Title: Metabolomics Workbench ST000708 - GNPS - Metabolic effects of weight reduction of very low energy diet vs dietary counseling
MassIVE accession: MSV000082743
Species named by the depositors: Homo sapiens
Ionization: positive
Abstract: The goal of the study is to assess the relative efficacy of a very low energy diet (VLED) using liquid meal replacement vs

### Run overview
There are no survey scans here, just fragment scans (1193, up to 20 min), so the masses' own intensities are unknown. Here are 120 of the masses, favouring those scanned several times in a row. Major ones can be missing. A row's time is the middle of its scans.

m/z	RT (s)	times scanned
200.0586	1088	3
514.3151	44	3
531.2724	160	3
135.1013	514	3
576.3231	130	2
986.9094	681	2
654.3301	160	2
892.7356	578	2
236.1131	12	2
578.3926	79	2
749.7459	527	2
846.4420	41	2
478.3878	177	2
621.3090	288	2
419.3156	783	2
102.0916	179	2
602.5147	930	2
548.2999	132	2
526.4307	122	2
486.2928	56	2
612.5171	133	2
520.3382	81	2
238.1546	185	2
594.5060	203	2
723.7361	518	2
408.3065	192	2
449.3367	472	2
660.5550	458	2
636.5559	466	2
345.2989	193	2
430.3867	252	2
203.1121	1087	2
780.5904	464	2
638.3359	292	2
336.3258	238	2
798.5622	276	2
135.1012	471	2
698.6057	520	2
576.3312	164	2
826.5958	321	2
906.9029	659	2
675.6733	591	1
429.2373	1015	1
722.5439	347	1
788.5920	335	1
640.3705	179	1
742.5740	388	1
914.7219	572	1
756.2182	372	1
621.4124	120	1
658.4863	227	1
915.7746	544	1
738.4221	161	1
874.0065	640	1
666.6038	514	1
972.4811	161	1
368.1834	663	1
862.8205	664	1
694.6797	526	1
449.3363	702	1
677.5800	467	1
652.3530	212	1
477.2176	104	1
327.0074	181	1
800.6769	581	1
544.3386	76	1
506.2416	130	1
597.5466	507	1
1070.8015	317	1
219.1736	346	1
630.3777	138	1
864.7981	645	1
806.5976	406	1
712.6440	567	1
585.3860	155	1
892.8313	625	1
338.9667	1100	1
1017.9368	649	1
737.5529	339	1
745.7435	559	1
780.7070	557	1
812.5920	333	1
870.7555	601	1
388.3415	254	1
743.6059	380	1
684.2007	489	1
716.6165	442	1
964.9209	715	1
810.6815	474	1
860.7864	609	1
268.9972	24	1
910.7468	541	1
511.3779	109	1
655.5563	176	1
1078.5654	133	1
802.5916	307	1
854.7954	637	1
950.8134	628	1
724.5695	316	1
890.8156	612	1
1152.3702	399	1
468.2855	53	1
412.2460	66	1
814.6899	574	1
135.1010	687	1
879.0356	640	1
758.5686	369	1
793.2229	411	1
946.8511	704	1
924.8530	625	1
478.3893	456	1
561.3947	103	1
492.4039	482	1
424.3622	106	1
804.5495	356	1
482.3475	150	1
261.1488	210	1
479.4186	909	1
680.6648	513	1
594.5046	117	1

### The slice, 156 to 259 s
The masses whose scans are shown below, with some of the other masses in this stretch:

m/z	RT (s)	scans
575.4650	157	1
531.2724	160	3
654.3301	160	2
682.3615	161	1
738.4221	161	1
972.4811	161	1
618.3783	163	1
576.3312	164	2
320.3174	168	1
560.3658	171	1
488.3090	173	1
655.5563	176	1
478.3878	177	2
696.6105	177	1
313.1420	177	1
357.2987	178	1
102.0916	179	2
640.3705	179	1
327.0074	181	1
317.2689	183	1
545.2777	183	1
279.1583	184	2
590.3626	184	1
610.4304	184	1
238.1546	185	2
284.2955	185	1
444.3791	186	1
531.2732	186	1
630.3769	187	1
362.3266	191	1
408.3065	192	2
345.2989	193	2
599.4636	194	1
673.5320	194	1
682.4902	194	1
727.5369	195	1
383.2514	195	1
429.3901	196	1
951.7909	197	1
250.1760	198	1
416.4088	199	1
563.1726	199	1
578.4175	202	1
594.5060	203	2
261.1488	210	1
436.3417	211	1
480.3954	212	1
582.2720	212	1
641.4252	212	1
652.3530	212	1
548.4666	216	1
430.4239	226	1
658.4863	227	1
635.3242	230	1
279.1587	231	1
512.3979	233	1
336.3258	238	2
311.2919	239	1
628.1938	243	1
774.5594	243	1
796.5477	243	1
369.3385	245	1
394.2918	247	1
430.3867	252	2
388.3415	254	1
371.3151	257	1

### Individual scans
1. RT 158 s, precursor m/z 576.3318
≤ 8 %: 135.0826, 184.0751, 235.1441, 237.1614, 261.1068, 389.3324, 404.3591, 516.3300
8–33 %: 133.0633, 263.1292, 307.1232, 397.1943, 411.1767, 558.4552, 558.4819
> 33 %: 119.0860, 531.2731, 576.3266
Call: Precursor loses C2H7N to 531.2731. By mass alone: 119.0860 C9H11+.

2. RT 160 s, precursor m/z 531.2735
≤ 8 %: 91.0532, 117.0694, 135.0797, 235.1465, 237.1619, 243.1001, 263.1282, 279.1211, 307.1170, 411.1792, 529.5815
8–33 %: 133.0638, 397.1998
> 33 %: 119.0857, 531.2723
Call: Ion formula probably C33H39O6+. Another ion of the same compound would help confirm this. Estimated probability 0.87.
Peak assignments:
119.0857 C9H11+
133.0638 C9H9O+
263.1282 C15H19O4+
307.1170 C16H19O6+
397.1998 C24H29O5+
411.1792 C24H27O6+
531.2723 precursor

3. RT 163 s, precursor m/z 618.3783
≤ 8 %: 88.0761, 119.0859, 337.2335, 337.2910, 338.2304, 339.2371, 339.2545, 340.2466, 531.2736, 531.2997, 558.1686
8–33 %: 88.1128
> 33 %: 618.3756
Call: By mass alone: 119.0859 C9H11+, 88.1128 C5H14N+.

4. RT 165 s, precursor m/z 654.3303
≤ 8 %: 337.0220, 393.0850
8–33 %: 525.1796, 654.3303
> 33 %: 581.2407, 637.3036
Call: Tentatively CC(C)(C)c1ccc(OP2(=O)OCC3(CO2)COP(=O)(Oc2ccc(C(C)(C)C)cc2C(C)(C)C)OC3)c(C(C)(C)C)c1 (C33H50O8P2, [M+NH4]+). Estimated probability 0.63.
Structure candidates for C33H50O8P2 [M+NH4]+, most likely first:
CC(C)(C)c1ccc(OP2(=O)OCC3(CO2)COP(=O)(Oc2ccc(C(C)(C)C)cc2C(C)(C)C)OC3)c(C(C)(C)C)c1, p=0.63
not listed, p=0.37
Peak assignments:
525.1796 C25H35O8P2+
581.2407 C29H43O8P2+
637.3036 C33H51O8P2+
654.3303 precursor

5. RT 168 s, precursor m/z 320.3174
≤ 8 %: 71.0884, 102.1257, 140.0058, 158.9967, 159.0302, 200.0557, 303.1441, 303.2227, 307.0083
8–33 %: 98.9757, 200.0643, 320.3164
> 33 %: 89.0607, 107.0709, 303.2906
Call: Precursor loses NH3 to 303.2906. By mass alone: 107.0709 C4H11O3+.

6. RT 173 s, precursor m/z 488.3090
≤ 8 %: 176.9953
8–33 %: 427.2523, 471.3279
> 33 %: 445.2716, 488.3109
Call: Ion formula probably C23H48NNaO6P+. A better scan would help confirm this.

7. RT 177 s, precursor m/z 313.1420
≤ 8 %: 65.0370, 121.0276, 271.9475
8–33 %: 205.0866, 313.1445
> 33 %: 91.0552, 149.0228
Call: [M+H]+ of C19H20O4; probably Benzyl butyl phthalate, CCCCOC(=O)c1ccccc1C(=O)OCc1ccccc1 or a near isomer. Estimated probability 0.81. Class: Benzene and substituted derivatives.
Structure candidates for C19H20O4 [M+H]+, most likely first:
Benzyl butyl phthalate, CCCCOC(=O)c1ccccc1C(=O)OCc1ccccc1, p=0.45
not listed, p=0.55
Peak assignments:
121.0276 C7H5O2+
149.0228 C8H5O3+
205.0866 C12H13O3+
313.1445 precursor

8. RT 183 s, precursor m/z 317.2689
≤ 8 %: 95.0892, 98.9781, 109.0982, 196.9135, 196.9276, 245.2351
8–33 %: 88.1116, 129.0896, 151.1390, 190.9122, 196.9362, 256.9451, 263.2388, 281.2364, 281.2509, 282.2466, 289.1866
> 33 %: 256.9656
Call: Ion formula probably C18H37O4+. A better scan would help confirm this. Much of the strong signal is not assigned to this ion.

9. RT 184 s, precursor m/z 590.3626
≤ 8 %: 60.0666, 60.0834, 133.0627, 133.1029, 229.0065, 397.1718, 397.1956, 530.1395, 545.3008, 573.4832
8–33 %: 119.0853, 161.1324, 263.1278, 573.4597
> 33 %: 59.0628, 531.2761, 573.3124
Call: By mass alone: 161.1324 C12H17+, 119.0853 C9H11+.

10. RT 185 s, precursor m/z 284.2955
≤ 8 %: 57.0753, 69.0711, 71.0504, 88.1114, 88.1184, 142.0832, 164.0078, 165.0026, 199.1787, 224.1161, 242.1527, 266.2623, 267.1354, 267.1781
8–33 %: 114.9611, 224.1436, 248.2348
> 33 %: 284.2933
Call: Ion formula probably C18H38NO+. A better scan would help confirm this.

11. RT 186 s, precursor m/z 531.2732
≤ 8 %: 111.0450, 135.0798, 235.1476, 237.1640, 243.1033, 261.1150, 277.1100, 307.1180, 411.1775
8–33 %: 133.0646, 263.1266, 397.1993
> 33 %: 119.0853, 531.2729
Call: Ion formula probably C33H39O6+. Another ion of the same compound would help confirm this. Estimated probability 0.71.
Peak assignments:
119.0853 C9H11+
133.0646 C9H9O+
235.1476 C18H19+
263.1266 C15H19O4+
307.1180 C16H19O6+
397.1993 C24H29O5+
531.2729 precursor

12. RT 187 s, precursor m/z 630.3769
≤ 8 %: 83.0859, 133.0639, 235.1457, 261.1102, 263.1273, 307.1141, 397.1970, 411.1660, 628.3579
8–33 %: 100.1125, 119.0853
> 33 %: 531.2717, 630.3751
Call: By mass alone: 119.0853 C9H11+, 100.1125 C6H14N+.

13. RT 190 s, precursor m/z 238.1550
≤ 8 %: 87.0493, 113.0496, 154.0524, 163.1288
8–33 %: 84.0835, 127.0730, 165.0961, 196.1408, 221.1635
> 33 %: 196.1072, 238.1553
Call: Ion formula probably C12H20N3O2+. Another ion of the same compound would help confirm this.

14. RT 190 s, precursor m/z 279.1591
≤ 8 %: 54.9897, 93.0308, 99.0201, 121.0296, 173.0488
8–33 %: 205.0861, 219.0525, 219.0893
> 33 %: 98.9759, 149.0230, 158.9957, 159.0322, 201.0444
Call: Reads as calcium adduct ion (CaC10H27N2O4+). Estimated probability 0.73.

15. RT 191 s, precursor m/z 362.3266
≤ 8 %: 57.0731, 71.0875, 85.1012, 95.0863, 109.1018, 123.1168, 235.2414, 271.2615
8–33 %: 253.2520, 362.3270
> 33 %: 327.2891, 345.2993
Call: Probably MG 17:0, C20H40O4, as [M+NH4]+. Estimated probability 0.83.
Peak assignments:
253.2520 C17H33O+
327.2891 C20H39O3+
345.2993 C20H41O4+
362.3270 precursor

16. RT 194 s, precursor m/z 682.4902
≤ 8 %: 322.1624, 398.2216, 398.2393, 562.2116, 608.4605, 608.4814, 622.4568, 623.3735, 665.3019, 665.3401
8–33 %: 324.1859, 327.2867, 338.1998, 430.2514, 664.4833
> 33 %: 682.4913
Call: Ranked ion formulas (unconfirmed): C44H64N3O3+, score 0.18.

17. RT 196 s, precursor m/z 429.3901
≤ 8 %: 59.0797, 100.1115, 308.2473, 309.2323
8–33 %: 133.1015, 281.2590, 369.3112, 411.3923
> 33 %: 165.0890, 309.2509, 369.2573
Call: By mass alone: 133.1015 C10H13+, 100.1115 C6H14N+.

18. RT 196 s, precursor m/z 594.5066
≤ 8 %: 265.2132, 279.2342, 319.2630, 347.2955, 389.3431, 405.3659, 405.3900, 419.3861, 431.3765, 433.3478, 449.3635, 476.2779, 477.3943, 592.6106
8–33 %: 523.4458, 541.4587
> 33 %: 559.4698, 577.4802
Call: C36H68NO5+; most likely C36H64O5 as [M+NH4]+. No structure assigned. Estimated probability 0.85.
Peak assignments:
419.3861 C28H51O2+
449.3635 C28H49O4+
477.3943 C30H53O4+
541.4587 C36H61O3+
559.4698 C36H63O4+
577.4802 C36H65O5+

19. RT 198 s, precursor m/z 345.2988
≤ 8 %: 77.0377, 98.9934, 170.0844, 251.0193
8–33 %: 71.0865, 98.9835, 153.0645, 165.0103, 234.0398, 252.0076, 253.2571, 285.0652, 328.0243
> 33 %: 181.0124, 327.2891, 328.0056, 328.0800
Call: Appears at about the same time as scan 15, and together they fit one molecule, C20H40O4, as [M+NH4]+ there and [M+H]+ here. So this ion is probably C20H41O4+.

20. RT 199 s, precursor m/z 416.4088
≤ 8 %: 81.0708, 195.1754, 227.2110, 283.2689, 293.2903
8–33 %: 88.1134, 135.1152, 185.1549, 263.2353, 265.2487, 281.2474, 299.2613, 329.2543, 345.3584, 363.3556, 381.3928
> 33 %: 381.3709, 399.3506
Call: Precursor loses H2O + NH3 to 381.3709.

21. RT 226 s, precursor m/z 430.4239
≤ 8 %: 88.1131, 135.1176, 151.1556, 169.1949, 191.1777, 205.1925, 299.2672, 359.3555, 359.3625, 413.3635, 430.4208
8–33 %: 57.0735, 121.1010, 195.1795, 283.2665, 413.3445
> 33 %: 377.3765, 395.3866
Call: Ranked ion formulas (unconfirmed): C26H56NO3+, score 0.45. Precursor loses H2O + NH3 to 395.3866. By mass alone: 135.1176 C10H15+, 121.1010 C9H13+.

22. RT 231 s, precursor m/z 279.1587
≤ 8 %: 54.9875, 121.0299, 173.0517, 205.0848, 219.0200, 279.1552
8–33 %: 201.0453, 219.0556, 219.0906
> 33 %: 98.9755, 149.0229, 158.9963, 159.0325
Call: Reads as calcium adduct ion (CaC10H27N2O4+). Estimated probability 0.73.

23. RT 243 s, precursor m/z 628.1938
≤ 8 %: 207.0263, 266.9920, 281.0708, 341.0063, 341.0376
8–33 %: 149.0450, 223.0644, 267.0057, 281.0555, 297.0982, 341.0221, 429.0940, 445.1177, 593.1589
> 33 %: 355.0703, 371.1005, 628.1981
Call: Reads as siloxane background ion. Estimated probability 0.95.

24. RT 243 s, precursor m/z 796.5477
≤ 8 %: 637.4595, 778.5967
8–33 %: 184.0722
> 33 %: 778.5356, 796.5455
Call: C44H79NO9P+; most likely C44H78NO9P as [M+H]+. No structure assigned. Estimated probability 0.82. Class: Glycerophospholipids.
Peak assignments:
778.5356 C44H77NO8P+
796.5455 precursor

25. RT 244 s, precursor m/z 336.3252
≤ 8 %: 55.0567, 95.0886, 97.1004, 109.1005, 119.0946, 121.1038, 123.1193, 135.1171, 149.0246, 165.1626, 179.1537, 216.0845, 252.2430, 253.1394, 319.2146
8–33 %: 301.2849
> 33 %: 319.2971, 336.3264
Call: Ion formula probably C22H42NO+.

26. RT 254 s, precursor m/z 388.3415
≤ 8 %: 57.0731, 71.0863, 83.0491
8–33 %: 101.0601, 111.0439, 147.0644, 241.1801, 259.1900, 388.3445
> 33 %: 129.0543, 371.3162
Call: Ion formula C22H46NO4+; adduct and structure open. Estimated probability 1.00.
Peak assignments:
101.0601 C5H9O2+
111.0439 C6H7O2+
129.0543 C6H9O3+
147.0644 C6H11O4+
259.1900 C14H27O4+
371.3162 C22H43O4+
388.3445 precursor

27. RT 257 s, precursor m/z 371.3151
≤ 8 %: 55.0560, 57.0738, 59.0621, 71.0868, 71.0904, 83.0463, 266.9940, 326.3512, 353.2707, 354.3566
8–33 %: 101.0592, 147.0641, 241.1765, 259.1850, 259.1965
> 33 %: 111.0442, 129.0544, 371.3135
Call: [M+H]+ of Di(2-ethylhexyl) adipate (C22H42O4); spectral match. CCCCC(CC)COC(=O)CCCCC(=O)OCC(CC)CCCC.
Peak assignments:
101.0592 C5H9O2+
111.0442 C6H7O2+
129.0544 C6H9O3+
371.3135 precursor

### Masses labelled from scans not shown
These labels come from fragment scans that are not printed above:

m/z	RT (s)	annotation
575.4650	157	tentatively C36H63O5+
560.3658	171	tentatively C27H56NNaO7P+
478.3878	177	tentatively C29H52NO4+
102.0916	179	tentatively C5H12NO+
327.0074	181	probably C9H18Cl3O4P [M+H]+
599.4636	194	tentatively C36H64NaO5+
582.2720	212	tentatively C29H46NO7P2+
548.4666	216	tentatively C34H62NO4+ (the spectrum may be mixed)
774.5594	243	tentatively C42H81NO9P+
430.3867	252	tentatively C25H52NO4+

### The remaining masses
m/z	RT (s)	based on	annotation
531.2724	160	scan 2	tentatively C33H39O6+
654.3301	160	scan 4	tentatively CC(C)(C)c1ccc(OP2(=O)OCC3(CO2)COP(=O)(Oc2ccc(C(C)(C)C)cc2C(C)(C)C)OC3)c(C(C)(C)C)c1, C33H50O8P2 [M+NH4]+, usually a lab contaminant
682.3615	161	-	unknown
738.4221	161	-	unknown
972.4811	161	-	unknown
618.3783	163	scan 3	unknown
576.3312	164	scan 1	unknown
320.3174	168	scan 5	unknown
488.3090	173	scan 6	tentatively C23H48NNaO6P+
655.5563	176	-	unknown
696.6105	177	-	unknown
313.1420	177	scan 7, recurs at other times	likely Benzyl butyl phthalate or an isomer, C19H20O4 [M+H]+, usually a lab contaminant (perhaps background, or a peak's tail)
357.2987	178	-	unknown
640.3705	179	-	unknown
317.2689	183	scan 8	tentatively C18H37O4+ (the spectrum may be mixed)
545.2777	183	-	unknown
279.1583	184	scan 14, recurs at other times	probably a calcium adduct ion (perhaps background, or a peak's tail)
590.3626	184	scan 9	unknown
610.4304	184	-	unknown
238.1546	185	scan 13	tentatively C12H20N3O2+
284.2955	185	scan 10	tentatively C18H38NO+
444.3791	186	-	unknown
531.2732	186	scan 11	tentatively C33H39O6+
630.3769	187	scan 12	unknown
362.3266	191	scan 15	likely MG 17:0, C20H40O4 [M+NH4]+
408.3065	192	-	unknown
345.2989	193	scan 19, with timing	probably [M+H]+ of the molecule that gives 362.3266 (likely MG 17:0)
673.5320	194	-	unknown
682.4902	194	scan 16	unknown
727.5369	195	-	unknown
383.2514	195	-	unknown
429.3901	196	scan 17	unknown
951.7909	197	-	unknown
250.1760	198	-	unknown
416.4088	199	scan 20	unknown
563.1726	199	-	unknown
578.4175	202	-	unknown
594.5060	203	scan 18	probably C36H64O5 [M+NH4]+
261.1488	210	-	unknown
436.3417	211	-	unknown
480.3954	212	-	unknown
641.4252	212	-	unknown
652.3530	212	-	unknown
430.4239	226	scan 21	unknown
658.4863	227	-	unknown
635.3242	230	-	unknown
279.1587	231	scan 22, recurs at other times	probably a calcium adduct ion (perhaps background, or a peak's tail)
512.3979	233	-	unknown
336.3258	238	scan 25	tentatively C22H42NO+
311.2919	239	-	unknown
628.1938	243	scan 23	probably a siloxane background ion
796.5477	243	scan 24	probably C44H78NO9P [M+H]+
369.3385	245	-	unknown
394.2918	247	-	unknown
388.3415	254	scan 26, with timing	probably [M+NH4]+ of the molecule that gives 371.3151 (putatively Di(2-ethylhexyl) adipate), usually a lab contaminant
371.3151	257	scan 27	putatively Di(2-ethylhexyl) adipate, C22H42O4 [M+H]+, usually a lab contaminant

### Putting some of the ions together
- At 191 s, 2 masses probably come from one molecule, likely MG 17:0 (C20H40O4): 362.3266 [M+NH4]+ and 345.2989 [M+H]+.
- At 257 s, 2 masses probably come from one molecule, putatively Di(2-ethylhexyl) adipate (C22H42O4), usually a lab contaminant: 371.3151 [M+H]+ and 388.3415 [M+NH4]+.